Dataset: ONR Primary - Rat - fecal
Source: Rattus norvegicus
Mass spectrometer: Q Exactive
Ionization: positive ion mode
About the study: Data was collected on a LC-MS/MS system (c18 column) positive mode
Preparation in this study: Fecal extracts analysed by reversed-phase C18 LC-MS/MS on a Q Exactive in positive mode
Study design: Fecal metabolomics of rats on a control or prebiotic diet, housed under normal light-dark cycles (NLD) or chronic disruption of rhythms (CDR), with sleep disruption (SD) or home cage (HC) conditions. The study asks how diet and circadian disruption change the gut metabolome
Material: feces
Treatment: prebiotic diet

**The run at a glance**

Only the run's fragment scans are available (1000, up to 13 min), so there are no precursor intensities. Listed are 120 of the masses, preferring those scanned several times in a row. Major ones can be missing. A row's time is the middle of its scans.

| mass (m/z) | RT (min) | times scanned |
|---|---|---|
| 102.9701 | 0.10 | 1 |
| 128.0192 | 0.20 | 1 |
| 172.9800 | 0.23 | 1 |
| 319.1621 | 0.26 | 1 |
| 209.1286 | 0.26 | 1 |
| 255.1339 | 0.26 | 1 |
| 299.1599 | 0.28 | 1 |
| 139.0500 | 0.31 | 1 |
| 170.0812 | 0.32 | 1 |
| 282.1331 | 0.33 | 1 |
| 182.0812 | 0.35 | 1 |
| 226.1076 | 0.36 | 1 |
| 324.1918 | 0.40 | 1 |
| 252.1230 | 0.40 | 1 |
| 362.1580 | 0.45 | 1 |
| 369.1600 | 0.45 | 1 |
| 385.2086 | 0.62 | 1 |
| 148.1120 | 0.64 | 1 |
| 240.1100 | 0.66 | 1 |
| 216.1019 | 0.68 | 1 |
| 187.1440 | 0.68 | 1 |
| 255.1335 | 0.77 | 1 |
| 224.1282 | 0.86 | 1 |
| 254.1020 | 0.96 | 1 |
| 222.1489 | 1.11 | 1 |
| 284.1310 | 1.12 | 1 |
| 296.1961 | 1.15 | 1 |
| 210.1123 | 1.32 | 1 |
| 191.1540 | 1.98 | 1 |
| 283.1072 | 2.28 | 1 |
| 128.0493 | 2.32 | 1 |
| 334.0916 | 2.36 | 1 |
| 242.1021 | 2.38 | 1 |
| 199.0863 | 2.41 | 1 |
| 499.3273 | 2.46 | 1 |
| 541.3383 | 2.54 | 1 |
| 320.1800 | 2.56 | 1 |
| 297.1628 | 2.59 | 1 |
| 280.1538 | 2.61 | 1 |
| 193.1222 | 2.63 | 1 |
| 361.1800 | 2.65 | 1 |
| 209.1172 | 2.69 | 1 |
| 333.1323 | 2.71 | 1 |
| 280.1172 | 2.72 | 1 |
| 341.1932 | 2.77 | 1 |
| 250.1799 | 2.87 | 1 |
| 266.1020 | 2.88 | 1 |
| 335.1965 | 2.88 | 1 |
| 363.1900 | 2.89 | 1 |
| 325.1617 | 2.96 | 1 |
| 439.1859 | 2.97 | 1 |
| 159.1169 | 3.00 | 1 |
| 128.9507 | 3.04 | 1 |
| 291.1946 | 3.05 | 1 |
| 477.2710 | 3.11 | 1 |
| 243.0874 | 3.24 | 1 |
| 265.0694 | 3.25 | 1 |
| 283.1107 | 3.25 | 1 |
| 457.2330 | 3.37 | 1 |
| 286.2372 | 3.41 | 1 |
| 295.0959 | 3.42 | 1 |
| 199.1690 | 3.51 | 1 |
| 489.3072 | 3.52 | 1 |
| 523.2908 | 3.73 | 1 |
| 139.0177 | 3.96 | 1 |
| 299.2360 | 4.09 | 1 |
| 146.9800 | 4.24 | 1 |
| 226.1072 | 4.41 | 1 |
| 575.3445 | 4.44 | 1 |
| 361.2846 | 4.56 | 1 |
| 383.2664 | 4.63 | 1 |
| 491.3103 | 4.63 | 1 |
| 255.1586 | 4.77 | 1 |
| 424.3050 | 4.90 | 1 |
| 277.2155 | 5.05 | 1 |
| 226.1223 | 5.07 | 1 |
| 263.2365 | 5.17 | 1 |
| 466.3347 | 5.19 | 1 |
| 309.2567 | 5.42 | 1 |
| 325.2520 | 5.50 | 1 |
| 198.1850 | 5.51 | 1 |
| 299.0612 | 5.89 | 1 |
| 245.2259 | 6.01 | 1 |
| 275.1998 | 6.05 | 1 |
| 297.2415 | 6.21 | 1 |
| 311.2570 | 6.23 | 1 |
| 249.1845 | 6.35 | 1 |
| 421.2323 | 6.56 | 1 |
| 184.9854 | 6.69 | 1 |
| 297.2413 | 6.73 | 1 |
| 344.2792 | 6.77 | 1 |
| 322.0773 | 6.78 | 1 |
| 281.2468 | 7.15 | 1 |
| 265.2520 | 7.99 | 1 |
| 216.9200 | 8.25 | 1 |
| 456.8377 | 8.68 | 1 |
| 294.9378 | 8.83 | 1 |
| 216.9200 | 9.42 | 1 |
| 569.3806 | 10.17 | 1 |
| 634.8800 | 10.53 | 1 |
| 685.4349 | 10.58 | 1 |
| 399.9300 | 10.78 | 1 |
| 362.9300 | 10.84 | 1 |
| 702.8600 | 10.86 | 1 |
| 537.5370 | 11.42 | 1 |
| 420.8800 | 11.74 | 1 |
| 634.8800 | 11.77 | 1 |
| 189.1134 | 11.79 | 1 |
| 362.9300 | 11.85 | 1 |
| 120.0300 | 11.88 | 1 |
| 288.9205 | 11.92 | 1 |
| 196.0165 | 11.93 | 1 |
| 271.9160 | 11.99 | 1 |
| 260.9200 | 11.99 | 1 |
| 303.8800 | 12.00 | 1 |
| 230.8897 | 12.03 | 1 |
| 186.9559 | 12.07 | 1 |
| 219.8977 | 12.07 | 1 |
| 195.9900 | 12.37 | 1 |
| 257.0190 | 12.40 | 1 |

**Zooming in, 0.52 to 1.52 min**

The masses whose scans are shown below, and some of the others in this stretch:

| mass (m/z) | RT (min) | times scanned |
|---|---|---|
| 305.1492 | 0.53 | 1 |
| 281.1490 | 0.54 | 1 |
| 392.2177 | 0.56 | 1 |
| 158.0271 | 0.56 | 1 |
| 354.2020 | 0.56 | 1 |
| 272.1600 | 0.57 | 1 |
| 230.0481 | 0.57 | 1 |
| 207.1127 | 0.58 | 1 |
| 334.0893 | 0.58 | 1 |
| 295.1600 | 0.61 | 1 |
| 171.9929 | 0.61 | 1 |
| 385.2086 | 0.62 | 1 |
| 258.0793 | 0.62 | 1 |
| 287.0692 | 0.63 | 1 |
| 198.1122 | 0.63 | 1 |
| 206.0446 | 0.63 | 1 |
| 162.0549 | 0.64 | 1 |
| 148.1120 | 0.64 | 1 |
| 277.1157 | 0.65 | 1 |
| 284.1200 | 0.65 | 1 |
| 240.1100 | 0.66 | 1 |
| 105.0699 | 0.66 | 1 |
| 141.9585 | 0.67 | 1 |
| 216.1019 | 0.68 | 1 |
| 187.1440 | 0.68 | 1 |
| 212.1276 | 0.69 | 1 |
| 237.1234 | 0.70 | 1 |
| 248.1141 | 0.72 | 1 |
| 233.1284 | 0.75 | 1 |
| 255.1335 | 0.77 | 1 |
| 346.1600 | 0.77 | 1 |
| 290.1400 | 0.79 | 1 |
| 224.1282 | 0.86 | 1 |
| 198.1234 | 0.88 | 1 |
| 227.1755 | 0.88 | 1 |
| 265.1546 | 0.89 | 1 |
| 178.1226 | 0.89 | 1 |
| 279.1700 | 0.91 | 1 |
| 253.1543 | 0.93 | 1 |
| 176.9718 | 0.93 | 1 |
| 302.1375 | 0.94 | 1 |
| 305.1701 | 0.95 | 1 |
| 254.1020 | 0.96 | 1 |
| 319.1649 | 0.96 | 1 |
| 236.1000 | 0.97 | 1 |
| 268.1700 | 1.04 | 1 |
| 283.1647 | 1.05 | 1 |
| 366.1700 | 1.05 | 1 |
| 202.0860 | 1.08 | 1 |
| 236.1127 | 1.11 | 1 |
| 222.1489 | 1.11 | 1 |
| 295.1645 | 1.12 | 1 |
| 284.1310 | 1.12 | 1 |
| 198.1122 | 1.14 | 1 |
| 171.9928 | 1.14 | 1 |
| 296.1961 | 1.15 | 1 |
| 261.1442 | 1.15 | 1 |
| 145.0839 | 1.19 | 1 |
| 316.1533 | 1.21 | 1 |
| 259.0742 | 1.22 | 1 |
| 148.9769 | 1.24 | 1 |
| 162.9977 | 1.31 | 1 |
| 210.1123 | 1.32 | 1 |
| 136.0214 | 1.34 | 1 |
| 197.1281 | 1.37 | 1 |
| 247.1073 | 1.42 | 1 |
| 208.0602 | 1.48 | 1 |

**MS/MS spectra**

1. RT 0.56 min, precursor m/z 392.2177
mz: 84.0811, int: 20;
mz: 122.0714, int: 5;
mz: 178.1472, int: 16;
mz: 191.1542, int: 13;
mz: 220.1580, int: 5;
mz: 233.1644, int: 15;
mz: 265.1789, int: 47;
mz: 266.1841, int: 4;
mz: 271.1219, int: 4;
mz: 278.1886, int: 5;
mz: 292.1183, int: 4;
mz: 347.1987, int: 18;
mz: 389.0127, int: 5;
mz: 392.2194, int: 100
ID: Low-mass fragments fit 84.0811 C5H10N+. Tentative formulas, best first: C20H30N3O5+ 0.42.

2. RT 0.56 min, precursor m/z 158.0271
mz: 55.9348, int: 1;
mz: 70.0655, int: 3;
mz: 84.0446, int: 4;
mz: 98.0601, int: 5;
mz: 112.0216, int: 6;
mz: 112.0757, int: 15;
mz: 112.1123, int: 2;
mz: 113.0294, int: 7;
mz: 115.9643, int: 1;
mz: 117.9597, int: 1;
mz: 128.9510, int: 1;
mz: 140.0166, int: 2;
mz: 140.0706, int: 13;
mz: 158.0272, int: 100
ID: Neutral losses: CH2O2 to 112.0216. Low-mass fragments fit 84.0446 C4H6NO+, 70.0655 C4H8N+.

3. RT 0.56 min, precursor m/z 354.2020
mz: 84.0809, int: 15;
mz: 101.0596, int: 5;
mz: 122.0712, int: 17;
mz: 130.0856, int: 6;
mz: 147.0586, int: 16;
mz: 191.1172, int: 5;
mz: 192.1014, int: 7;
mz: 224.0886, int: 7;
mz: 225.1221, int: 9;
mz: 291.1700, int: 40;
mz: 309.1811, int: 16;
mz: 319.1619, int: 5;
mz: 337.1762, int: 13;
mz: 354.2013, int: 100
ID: C17H28N3O5+ fits the precursor's mass; [M+H]+ of C17H27N3O5. Structure not assigned.
Peak formulas, by exact mass:
- 84.0809 = C5H10N+
- 101.0596 = C5H9O2+
- 122.0712 = C6H8N3+
- 130.0856 = C6H12NO2+
- 191.1172 = C11H15N2O+
- 192.1014 = C11H14NO2+
- 291.1700 = C16H23N2O3+ loss of CH5NO2
- 309.1811 = C16H25N2O4+ loss of CH3NO
- 337.1762 = C17H25N2O5+ loss of NH3
- 354.2013 = precursor

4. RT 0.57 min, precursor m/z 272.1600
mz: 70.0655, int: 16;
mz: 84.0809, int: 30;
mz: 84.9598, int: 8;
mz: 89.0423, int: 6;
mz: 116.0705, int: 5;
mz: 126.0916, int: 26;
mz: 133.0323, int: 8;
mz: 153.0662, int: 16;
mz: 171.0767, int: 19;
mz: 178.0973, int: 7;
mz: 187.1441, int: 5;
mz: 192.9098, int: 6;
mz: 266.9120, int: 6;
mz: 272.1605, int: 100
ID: Ion formula probably C12H22N3O4+.
Peak formulas, by exact mass:
- 70.0655 = C4H8N+
- 84.0809 = C5H10N+
- 116.0705 = C5H10NO2+
- 126.0916 = C7H12NO+
- 153.0662 = C7H9N2O2+
- 171.0767 = C7H11N2O3+
- 178.0973 = C9H12N3O+
- 187.1441 = C9H19N2O2+ loss of C3H3NO2
- 272.1605 = precursor

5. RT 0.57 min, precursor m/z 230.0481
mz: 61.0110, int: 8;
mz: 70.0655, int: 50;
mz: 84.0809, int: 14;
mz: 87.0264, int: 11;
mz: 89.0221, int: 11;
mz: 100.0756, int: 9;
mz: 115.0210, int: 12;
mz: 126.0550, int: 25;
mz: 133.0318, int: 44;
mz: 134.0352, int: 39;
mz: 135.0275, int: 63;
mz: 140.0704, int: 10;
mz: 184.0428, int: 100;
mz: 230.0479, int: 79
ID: Ion formula probably C9H12NO4S+.
Peak formulas, by exact mass:
- 61.0110 = C2H5S+
- 70.0655 = C4H8N+
- 84.0809 = C5H10N+
- 87.0264 = C4H7S+
- 100.0756 = C5H10NO+
- 115.0210 = C5H7OS+
- 126.0550 = C6H8NO2+
- 133.0318 = C5H9O2S+ loss of C4H3NO2
- 140.0704 = C7H10NO2+ loss of C2H2O2S
- 184.0428 = C8H10NO2S+ loss of CH2O2
- 230.0479 = precursor

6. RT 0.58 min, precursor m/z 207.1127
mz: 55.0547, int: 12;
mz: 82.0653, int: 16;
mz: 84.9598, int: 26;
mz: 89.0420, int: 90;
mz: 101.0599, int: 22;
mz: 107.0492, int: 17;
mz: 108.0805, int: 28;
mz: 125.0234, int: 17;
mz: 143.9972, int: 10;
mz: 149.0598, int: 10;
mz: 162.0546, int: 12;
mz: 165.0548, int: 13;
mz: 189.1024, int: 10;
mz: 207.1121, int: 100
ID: Ion formula probably C11H15N2O2+. This spectrum alone may not be enough to confirm it.

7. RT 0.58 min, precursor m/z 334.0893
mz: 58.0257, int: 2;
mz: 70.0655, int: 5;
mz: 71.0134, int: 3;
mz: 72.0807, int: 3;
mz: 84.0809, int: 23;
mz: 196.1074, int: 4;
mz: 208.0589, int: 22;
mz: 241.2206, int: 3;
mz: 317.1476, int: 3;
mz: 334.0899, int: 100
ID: Low-mass fragments fit 84.0809 C5H10N+, 72.0807 C4H10N+, 71.0134 C3H3O2+, 70.0655 C4H8N+. Tentative formulas, best first: C14H17NNaO7+ 0.48.

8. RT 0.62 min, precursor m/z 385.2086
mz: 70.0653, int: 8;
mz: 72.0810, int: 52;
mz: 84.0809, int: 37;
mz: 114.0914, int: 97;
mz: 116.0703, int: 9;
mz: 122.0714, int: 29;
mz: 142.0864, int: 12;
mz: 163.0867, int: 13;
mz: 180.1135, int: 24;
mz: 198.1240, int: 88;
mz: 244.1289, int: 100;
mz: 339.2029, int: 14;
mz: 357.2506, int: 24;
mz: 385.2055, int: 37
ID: Neutral losses: CH2O2 to 339.2029. Low-mass fragments fit 116.0703 C5H10NO2+, 84.0809 C5H10N+, 72.0810 C4H10N+, 70.0653 C4H8N+. Tentative formulas, best first: C17H29N4O6+ 0.20.

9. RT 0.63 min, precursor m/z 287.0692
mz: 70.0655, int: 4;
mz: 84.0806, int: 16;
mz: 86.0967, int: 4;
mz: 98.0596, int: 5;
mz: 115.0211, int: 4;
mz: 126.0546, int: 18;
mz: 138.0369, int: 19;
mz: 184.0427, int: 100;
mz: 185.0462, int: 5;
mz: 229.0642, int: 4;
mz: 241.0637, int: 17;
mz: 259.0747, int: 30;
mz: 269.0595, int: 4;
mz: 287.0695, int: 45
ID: Ion formula C11H15N2O5S+; adduct and structure open.
Peak formulas, by exact mass:
- 70.0655 = C4H8N+
- 84.0806 = C5H10N+
- 98.0596 = C5H8NO+
- 126.0546 = C6H8NO2+
- 138.0369 = C7H8NS+
- 184.0427 = C8H10NO2S+
- 229.0642 = C9H13N2O3S+ loss of C2H2O2
- 241.0637 = C10H13N2O3S+ loss of CH2O2
- 259.0747 = C10H15N2O4S+ loss of CO
- 269.0595 = C11H13N2O4S+ loss of H2O
- 287.0695 = precursor

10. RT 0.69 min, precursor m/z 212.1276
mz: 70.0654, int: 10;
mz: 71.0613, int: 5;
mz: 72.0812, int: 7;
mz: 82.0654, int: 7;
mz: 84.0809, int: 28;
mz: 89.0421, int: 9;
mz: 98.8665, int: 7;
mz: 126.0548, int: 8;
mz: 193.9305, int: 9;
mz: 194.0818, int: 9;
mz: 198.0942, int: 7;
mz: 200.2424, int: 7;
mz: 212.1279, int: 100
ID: Ion formula probably C11H18NO3+.
Peak formulas, by exact mass:
- 70.0654 = C4H8N+
- 72.0812 = C4H10N+
- 82.0654 = C5H8N+
- 84.0809 = C5H10N+
- 126.0548 = C6H8NO2+ loss of C5H10O
- 212.1279 = precursor

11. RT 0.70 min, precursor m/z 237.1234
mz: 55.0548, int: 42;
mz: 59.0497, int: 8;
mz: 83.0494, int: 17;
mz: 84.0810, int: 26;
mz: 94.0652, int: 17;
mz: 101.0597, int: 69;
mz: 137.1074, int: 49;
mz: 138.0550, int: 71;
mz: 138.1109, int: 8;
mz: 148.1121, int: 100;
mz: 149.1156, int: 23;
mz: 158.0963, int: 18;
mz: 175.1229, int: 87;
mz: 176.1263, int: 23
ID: Ion formula C12H17N2O3+; adduct and structure open.
Peak formulas, by exact mass:
- 55.0548 = C4H7+
- 59.0497 = C3H7O+
- 83.0494 = C5H7O+
- 84.0810 = C5H10N+
- 94.0652 = C6H8N+
- 101.0597 = C5H9O2+
- 137.1074 = C8H13N2+
- 138.0550 = C7H8NO2+ loss of C5H9NO
- 148.1121 = C10H14N+ loss of C2H3NO3
- 158.0963 = C11H12N+ loss of CH5NO3
- 175.1229 = C11H15N2+ loss of CH2O3

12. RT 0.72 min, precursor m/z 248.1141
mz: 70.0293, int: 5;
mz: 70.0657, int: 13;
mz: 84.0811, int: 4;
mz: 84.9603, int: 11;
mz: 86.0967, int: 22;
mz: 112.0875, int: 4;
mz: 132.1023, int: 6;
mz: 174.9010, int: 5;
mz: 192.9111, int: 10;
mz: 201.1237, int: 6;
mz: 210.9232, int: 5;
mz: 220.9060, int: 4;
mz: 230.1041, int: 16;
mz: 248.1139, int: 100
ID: Level 4: C11H13N5O2 | [M+H]+.
Peak formulas, by exact mass:
- 70.0293 = C3H4NO+
- 70.0657 = C4H8N+
- 84.0811 = C5H10N+
- 112.0875 = C5H10N3+
- 230.1041 = C11H12N5O+ loss of H2O
- 248.1139 = precursor

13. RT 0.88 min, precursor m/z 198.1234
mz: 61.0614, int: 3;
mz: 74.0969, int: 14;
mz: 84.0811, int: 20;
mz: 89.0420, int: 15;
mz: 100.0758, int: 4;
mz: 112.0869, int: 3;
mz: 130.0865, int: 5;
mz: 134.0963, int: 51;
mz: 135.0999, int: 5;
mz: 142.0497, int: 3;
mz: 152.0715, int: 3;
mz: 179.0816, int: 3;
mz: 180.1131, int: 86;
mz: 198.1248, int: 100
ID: Likely formula C9H15N3O2 ([M+H]+, ion C9H16N3O2+).
Peak formulas, by exact mass:
- 74.0969 = C4H12N+
- 84.0811 = C5H10N+
- 100.0758 = C5H10NO+ loss of C4H6N2O
- 130.0865 = C6H12NO2+ loss of C3H4N2
- 180.1131 = C9H14N3O+ loss of H2O
- 198.1248 = precursor
Structure candidates for C9H15N3O2 [M+H]+, most likely first:
- O=C(O)CCCNCCc1cnc[nH]1 (in silico): 0.19
- something else: 0.81

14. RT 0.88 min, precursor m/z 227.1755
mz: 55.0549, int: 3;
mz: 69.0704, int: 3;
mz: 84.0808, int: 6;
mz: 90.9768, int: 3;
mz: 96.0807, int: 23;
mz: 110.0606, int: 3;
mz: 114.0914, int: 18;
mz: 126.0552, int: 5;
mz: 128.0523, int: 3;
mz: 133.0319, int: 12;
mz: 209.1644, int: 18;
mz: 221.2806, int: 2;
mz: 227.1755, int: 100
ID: Ion formula C12H23N2O2+; adduct and structure open.
Peak formulas, by exact mass:
- 55.0549 = C4H7+
- 69.0704 = C5H9+
- 84.0808 = C5H10N+
- 96.0807 = C6H10N+
- 110.0606 = C6H8NO+
- 114.0914 = C6H12NO+
- 126.0552 = C6H8NO2+
- 209.1644 = C12H21N2O+ loss of H2O
- 227.1755 = precursor

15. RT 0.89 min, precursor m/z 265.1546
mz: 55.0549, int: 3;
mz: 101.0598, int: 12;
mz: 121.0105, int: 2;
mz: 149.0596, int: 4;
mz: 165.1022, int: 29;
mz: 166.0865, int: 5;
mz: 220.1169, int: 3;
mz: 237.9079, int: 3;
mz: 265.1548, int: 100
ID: Ion formula C14H21N2O3+; adduct and structure open.
Peak formulas, by exact mass:
- 55.0549 = C4H7+
- 101.0598 = C5H9O2+
- 149.0596 = C9H9O2+
- 165.1022 = C9H13N2O+
- 166.0865 = C9H12NO2+ loss of C5H9NO
- 265.1548 = precursor

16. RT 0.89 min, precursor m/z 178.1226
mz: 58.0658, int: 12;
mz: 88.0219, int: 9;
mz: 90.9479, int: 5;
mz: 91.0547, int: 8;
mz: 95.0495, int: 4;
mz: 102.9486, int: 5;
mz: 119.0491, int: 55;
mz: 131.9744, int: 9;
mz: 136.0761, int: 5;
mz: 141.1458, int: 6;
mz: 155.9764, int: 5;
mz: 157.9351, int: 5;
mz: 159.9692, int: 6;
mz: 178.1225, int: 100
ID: Ion formula C11H16NO+; adduct and structure open.
Peak formulas, by exact mass:
- 58.0658 = C3H8N+
- 91.0547 = C7H7+ loss of C4H9NO
- 95.0495 = C6H7O+ loss of C5H9N
- 119.0491 = C8H7O+ loss of C3H9N
- 136.0761 = C8H10NO+ loss of C3H6
- 178.1225 = precursor
Structure candidates for C11H16NO [M]+, most likely first:
- (2-formylphenyl)methyl-trimethylazanium, C[N+](C)(C)Cc1ccccc1C=O: 0.19
- [(E)-2-(4-hydroxyphenyl)ethenyl]-trimethylazanium, C[N+](C)(C)C=Cc1ccc(O)cc1: 0.09
- (3-formylphenyl)methyl-trimethylazanium, C[N+](C)(C)Cc1cccc(C=O)c1: 0.05
- trimethyl(phenacyl)azanium, C[N+](C)(C)CC(=O)c1ccccc1: 0.04
- something else: 0.63

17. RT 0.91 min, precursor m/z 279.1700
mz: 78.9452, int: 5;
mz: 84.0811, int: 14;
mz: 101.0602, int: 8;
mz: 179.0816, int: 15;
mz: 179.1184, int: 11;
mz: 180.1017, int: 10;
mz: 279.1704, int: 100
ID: Ion formula probably C15H23N2O3+.
Peak formulas, by exact mass:
- 84.0811 = C5H10N+
- 101.0602 = C5H9O2+
- 179.0816 = C9H11N2O2+
- 179.1184 = C10H15N2O+
- 180.1017 = C10H14NO2+ loss of C5H9NO
- 279.1704 = precursor

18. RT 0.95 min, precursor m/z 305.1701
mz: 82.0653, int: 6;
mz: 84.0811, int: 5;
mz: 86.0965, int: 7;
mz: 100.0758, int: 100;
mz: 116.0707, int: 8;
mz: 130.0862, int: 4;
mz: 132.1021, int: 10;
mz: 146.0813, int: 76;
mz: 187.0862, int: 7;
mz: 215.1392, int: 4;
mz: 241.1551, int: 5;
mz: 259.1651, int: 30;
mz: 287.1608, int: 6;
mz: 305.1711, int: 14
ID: Level 3: related to the [M+H]+ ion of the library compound, CC(NC(C(=O)O)C(C)O)C(=O)O, with +C6H11NO (+113.0841 Da). Likely C13H24N2O6, observed as [M+H]+. Treat the relationship as a lead only.
Peak formulas, by exact mass:
- 82.0653 = C5H8N+
- 84.0811 = C5H10N+
- 100.0758 = C5H10NO+
- 146.0813 = C6H12NO3+
- 215.1392 = C10H19N2O3+ loss of C3H6O3
- 241.1551 = C12H21N2O3+ loss of CH2O2 + H2O
- 259.1651 = C12H23N2O4+ loss of CH2O2
- 287.1608 = C13H23N2O5+ loss of H2O
- 305.1711 = precursor

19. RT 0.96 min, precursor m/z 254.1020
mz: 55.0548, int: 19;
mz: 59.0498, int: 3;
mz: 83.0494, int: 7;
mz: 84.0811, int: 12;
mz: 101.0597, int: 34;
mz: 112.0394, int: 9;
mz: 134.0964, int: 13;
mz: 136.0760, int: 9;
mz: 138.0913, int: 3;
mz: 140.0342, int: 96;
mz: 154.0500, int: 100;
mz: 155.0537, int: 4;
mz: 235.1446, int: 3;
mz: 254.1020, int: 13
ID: Ion formula C12H16NO5+; adduct and structure open.
Peak formulas, by exact mass:
- 55.0548 = C4H7+
- 83.0494 = C5H7O+
- 84.0811 = C5H10N+
- 101.0597 = C5H9O2+
- 112.0394 = C5H6NO2+
- 134.0964 = C9H12N+
- 136.0760 = C8H10NO+
- 140.0342 = C6H6NO3+
- 154.0500 = C7H8NO3+
- 254.1020 = precursor

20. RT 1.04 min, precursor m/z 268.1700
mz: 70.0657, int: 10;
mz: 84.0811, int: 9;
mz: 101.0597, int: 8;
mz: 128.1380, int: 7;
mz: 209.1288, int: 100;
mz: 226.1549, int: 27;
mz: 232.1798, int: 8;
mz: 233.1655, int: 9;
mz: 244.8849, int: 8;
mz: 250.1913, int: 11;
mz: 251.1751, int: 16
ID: Low-mass fragments fit 84.0811 C5H10N+, 70.0657 C4H8N+.

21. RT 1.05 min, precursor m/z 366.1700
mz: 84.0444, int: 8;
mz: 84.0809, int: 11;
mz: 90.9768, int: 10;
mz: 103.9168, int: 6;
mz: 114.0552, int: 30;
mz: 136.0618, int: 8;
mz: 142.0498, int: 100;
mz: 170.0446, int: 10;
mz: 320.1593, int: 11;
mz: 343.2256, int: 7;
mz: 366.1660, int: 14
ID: Tentative formulas, best first: C22H24NO4+ 0.73. Assuming C22H24NO4+: fragment formulas: 170.0446 C7H8NO4+, 142.0498 C6H8NO3+, 114.0552 C5H8NO2+, 84.0809 C5H10N+, 84.0444 C4H6NO+.

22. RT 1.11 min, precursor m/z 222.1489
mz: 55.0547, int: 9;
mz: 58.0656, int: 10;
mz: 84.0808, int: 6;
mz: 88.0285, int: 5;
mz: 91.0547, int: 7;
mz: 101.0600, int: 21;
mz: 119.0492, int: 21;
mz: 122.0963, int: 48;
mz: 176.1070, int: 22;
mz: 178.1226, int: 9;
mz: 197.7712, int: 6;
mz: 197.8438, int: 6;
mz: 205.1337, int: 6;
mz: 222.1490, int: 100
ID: Ion formula C13H20NO2+; adduct and structure open.
Peak formulas, by exact mass:
- 55.0547 = C4H7+
- 58.0656 = C3H8N+
- 84.0808 = C5H10N+
- 91.0547 = C7H7+
- 101.0600 = C5H9O2+
- 119.0492 = C8H7O+
- 122.0963 = C8H12N+
- 176.1070 = C11H14NO+ loss of C2H6O
- 178.1226 = C11H16NO+ loss of C2H4O
- 222.1490 = precursor

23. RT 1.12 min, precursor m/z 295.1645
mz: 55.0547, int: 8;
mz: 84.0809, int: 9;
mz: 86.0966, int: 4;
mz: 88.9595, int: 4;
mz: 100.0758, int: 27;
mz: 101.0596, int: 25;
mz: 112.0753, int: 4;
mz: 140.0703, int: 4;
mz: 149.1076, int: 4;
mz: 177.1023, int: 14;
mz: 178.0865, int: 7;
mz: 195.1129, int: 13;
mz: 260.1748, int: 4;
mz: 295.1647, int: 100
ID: Ion formula C15H23N2O4+; adduct and structure open.
Peak formulas, by exact mass:
- 55.0547 = C4H7+
- 84.0809 = C5H10N+
- 86.0966 = C5H12N+
- 100.0758 = C5H10NO+
- 101.0596 = C5H9O2+
- 112.0753 = C6H10NO+
- 140.0703 = C7H10NO2+
- 149.1076 = C9H13N2+
- 177.1023 = C10H13N2O+
- 178.0865 = C10H12NO2+
- 195.1129 = C10H15N2O2+
- 295.1647 = precursor

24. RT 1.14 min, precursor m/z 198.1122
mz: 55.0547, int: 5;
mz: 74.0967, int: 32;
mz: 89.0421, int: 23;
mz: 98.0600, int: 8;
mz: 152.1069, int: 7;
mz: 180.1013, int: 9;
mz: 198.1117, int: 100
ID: Ion formula C10H16NO3+; adduct and structure open.
Peak formulas, by exact mass:
- 55.0547 = C4H7+
- 74.0967 = C4H12N+
- 98.0600 = C5H8NO+
- 152.1069 = C9H14NO+ loss of CH2O2
- 180.1013 = C10H14NO2+ loss of H2O
- 198.1117 = precursor

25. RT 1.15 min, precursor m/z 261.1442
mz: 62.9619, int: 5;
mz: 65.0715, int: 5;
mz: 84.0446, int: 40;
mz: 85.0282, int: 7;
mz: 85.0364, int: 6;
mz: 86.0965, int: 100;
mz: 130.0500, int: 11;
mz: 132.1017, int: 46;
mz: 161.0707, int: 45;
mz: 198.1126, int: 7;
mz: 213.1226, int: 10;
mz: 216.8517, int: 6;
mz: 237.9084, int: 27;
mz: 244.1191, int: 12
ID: Likely formula C11H20N2O5 ([M+H]+, ion C11H21N2O5+).
Peak formulas, by exact mass:
- 84.0446 = C4H6NO+
- 85.0282 = C4H5O2+
- 86.0965 = C5H12N+
- 130.0500 = C5H8NO3+
- 132.1017 = C6H14NO2+
- 161.0707 = C9H9N2O+
- 198.1126 = C10H16NO3+ loss of CH5NO2
- 213.1226 = C10H17N2O3+ loss of CH4O2
- 244.1191 = C11H18NO5+ loss of NH3
Structure candidates for C11H20N2O5 [M+H]+, most likely first:
- gamma-Glutamylleucine, CC(C)CC(NC(=O)CCC(N)C(=O)O)C(=O)O: 0.19
- gamma-Glu-Ile, CCC(C)C(NC(=O)CCC(N)C(=O)O)C(=O)O: 0.11
- Glu-Leu, CC(C)CC(NC(=O)C(N)CCC(=O)O)C(=O)O: 0.09
- something else: 0.61

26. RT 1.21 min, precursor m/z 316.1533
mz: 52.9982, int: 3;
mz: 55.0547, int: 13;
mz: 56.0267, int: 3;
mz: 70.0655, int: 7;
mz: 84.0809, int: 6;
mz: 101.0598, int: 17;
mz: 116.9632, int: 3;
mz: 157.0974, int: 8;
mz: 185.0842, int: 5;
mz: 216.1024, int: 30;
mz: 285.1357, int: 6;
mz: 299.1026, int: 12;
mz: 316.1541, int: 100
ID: Ion formula C18H22NO4+; adduct and structure open.
Peak formulas, by exact mass:
- 55.0547 = C4H7+
- 70.0655 = C4H8N+
- 84.0809 = C5H10N+
- 101.0598 = C5H9O2+
- 185.0842 = C12H11NO+•
- 216.1024 = C13H14NO2+
- 285.1357 = C17H19NO3+•
- 316.1541 = precursor

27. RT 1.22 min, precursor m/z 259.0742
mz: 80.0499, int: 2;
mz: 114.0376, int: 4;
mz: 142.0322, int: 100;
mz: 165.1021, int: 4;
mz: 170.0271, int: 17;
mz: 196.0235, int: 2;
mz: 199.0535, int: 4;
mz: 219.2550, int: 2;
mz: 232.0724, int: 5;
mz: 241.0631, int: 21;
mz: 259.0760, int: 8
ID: Likely formula C10H14N2O4S ([M+H]+, ion C10H15N2O4S+). Class: Carboxylic acids and derivatives.
Peak formulas, by exact mass:
- 142.0322 = C6H8NOS+
- 165.1021 = C9H13N2O+ loss of CH2O3S
- 170.0271 = C7H8NO2S+ loss of C3H7NO2
- 241.0631 = C10H13N2O3S+ loss of H2O
- 259.0760 = precursor

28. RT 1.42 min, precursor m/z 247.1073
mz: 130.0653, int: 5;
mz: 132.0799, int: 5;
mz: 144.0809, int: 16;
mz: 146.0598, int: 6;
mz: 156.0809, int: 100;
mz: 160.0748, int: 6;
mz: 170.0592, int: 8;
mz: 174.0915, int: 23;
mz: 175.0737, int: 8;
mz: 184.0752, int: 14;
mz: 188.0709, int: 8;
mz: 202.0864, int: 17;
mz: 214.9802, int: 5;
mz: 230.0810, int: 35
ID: Likely formula C13H14N2O3 ([M+H]+, ion C13H15N2O3+).
Peak formulas, by exact mass:
- 130.0653 = C9H8N+
- 132.0799 = C9H10N+
- 144.0809 = C10H10N+
- 146.0598 = C9H8NO+
- 156.0809 = C11H10N+ loss of C2H5NO3
- 160.0748 = C10H10NO+ loss of C3H5NO2
- 170.0592 = C11H8NO+ loss of C2H7NO2
- 174.0915 = C11H12NO+ loss of C2H3NO2
- 184.0752 = C12H10NO+ loss of CH5NO2
- 188.0709 = C11H10NO2+ loss of C2H5NO
- 202.0864 = C12H12NO2+ loss of CH3NO
- 230.0810 = C13H12NO3+ loss of NH3
Structure candidates for C13H14N2O3 [M+H]+, most likely first:
- O=C(O)C1Cc2c([nH]c3ccccc23)C(CO)N1: 0.36
- N-Acetyltryptophan, CC(=O)NC(Cc1c[nH]c2ccccc12)C(=O)O: 0.04
- something else: 0.60

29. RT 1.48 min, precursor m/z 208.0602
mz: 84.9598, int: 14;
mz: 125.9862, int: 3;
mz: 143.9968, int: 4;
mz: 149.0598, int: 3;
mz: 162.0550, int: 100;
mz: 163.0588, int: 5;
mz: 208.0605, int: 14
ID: Likely formula C10H9NO4 ([M+H]+, ion C10H10NO4+).
Peak formulas, by exact mass:
- 162.0550 = C9H8NO2+ loss of CH2O2
- 208.0605 = precursor

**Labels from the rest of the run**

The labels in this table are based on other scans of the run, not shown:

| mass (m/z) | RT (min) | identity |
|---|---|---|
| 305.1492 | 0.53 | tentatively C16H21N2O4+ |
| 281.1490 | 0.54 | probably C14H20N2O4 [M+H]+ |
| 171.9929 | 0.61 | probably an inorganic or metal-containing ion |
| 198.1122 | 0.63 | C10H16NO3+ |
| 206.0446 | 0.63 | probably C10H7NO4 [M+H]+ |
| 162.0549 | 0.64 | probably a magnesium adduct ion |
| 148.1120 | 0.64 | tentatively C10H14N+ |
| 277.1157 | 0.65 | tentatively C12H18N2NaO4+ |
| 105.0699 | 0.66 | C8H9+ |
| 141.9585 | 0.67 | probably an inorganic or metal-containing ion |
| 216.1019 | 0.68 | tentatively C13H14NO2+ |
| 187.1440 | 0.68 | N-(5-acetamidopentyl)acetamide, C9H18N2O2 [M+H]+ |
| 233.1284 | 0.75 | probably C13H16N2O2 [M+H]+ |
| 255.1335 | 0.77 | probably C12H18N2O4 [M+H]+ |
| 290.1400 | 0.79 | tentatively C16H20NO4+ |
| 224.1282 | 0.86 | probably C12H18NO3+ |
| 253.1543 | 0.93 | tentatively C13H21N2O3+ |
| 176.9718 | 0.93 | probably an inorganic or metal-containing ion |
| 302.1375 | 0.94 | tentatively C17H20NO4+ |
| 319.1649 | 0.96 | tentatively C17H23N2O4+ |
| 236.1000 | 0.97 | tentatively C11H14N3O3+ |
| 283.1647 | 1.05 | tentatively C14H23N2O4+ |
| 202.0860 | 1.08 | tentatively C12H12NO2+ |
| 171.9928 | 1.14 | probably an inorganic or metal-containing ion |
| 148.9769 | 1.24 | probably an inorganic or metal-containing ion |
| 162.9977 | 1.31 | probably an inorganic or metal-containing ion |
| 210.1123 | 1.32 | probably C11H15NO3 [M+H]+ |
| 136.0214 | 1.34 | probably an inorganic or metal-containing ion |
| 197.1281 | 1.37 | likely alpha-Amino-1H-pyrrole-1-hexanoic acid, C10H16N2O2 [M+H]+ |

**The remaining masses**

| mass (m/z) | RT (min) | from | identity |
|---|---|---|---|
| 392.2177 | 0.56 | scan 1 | unassigned |
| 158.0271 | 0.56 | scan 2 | unassigned |
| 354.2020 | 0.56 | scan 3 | probably C17H27N3O5 [M+H]+ |
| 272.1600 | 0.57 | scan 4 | tentatively C12H22N3O4+ |
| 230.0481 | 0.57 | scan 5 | tentatively C9H12NO4S+ |
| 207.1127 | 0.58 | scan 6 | tentatively C11H15N2O2+ |
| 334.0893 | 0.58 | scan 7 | unassigned |
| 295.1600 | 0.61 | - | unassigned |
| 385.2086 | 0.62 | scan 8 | unassigned |
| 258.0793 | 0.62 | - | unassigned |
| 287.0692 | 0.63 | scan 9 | C11H15N2O5S+ |
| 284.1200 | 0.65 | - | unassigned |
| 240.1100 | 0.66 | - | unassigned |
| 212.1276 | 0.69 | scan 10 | tentatively C11H18NO3+ |
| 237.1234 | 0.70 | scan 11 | C12H17N2O3+ |
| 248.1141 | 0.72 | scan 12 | probably C11H13N5O2 [M+H]+ |
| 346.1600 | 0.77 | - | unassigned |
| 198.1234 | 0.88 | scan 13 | probably C9H15N3O2 [M+H]+ |
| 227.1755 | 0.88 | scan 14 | C12H23N2O2+ |
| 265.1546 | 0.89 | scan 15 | C14H21N2O3+ |
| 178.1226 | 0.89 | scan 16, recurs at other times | C11H16NO+ (perhaps background, or a peak's tail) |
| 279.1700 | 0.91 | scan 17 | tentatively C15H23N2O3+ |
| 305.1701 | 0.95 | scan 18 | probably C13H24N2O6 [M+H]+ |
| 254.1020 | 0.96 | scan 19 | C12H16NO5+ |
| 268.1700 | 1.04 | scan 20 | unassigned |
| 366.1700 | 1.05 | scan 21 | unassigned |
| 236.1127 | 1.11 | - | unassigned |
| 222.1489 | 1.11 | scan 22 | C13H20NO2+ |
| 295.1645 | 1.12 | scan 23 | C15H23N2O4+ |
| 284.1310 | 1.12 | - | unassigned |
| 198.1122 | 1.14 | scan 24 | C10H16NO3+ |
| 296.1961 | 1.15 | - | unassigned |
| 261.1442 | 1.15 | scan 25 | probably C11H20N2O5 [M+H]+ |
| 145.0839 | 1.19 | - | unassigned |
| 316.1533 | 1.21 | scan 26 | C18H22NO4+ |
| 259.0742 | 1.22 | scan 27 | probably C10H14N2O4S [M+H]+ |
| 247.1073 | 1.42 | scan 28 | probably C13H14N2O3 [M+H]+ |
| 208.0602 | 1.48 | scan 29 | probably C10H9NO4 [M+H]+ |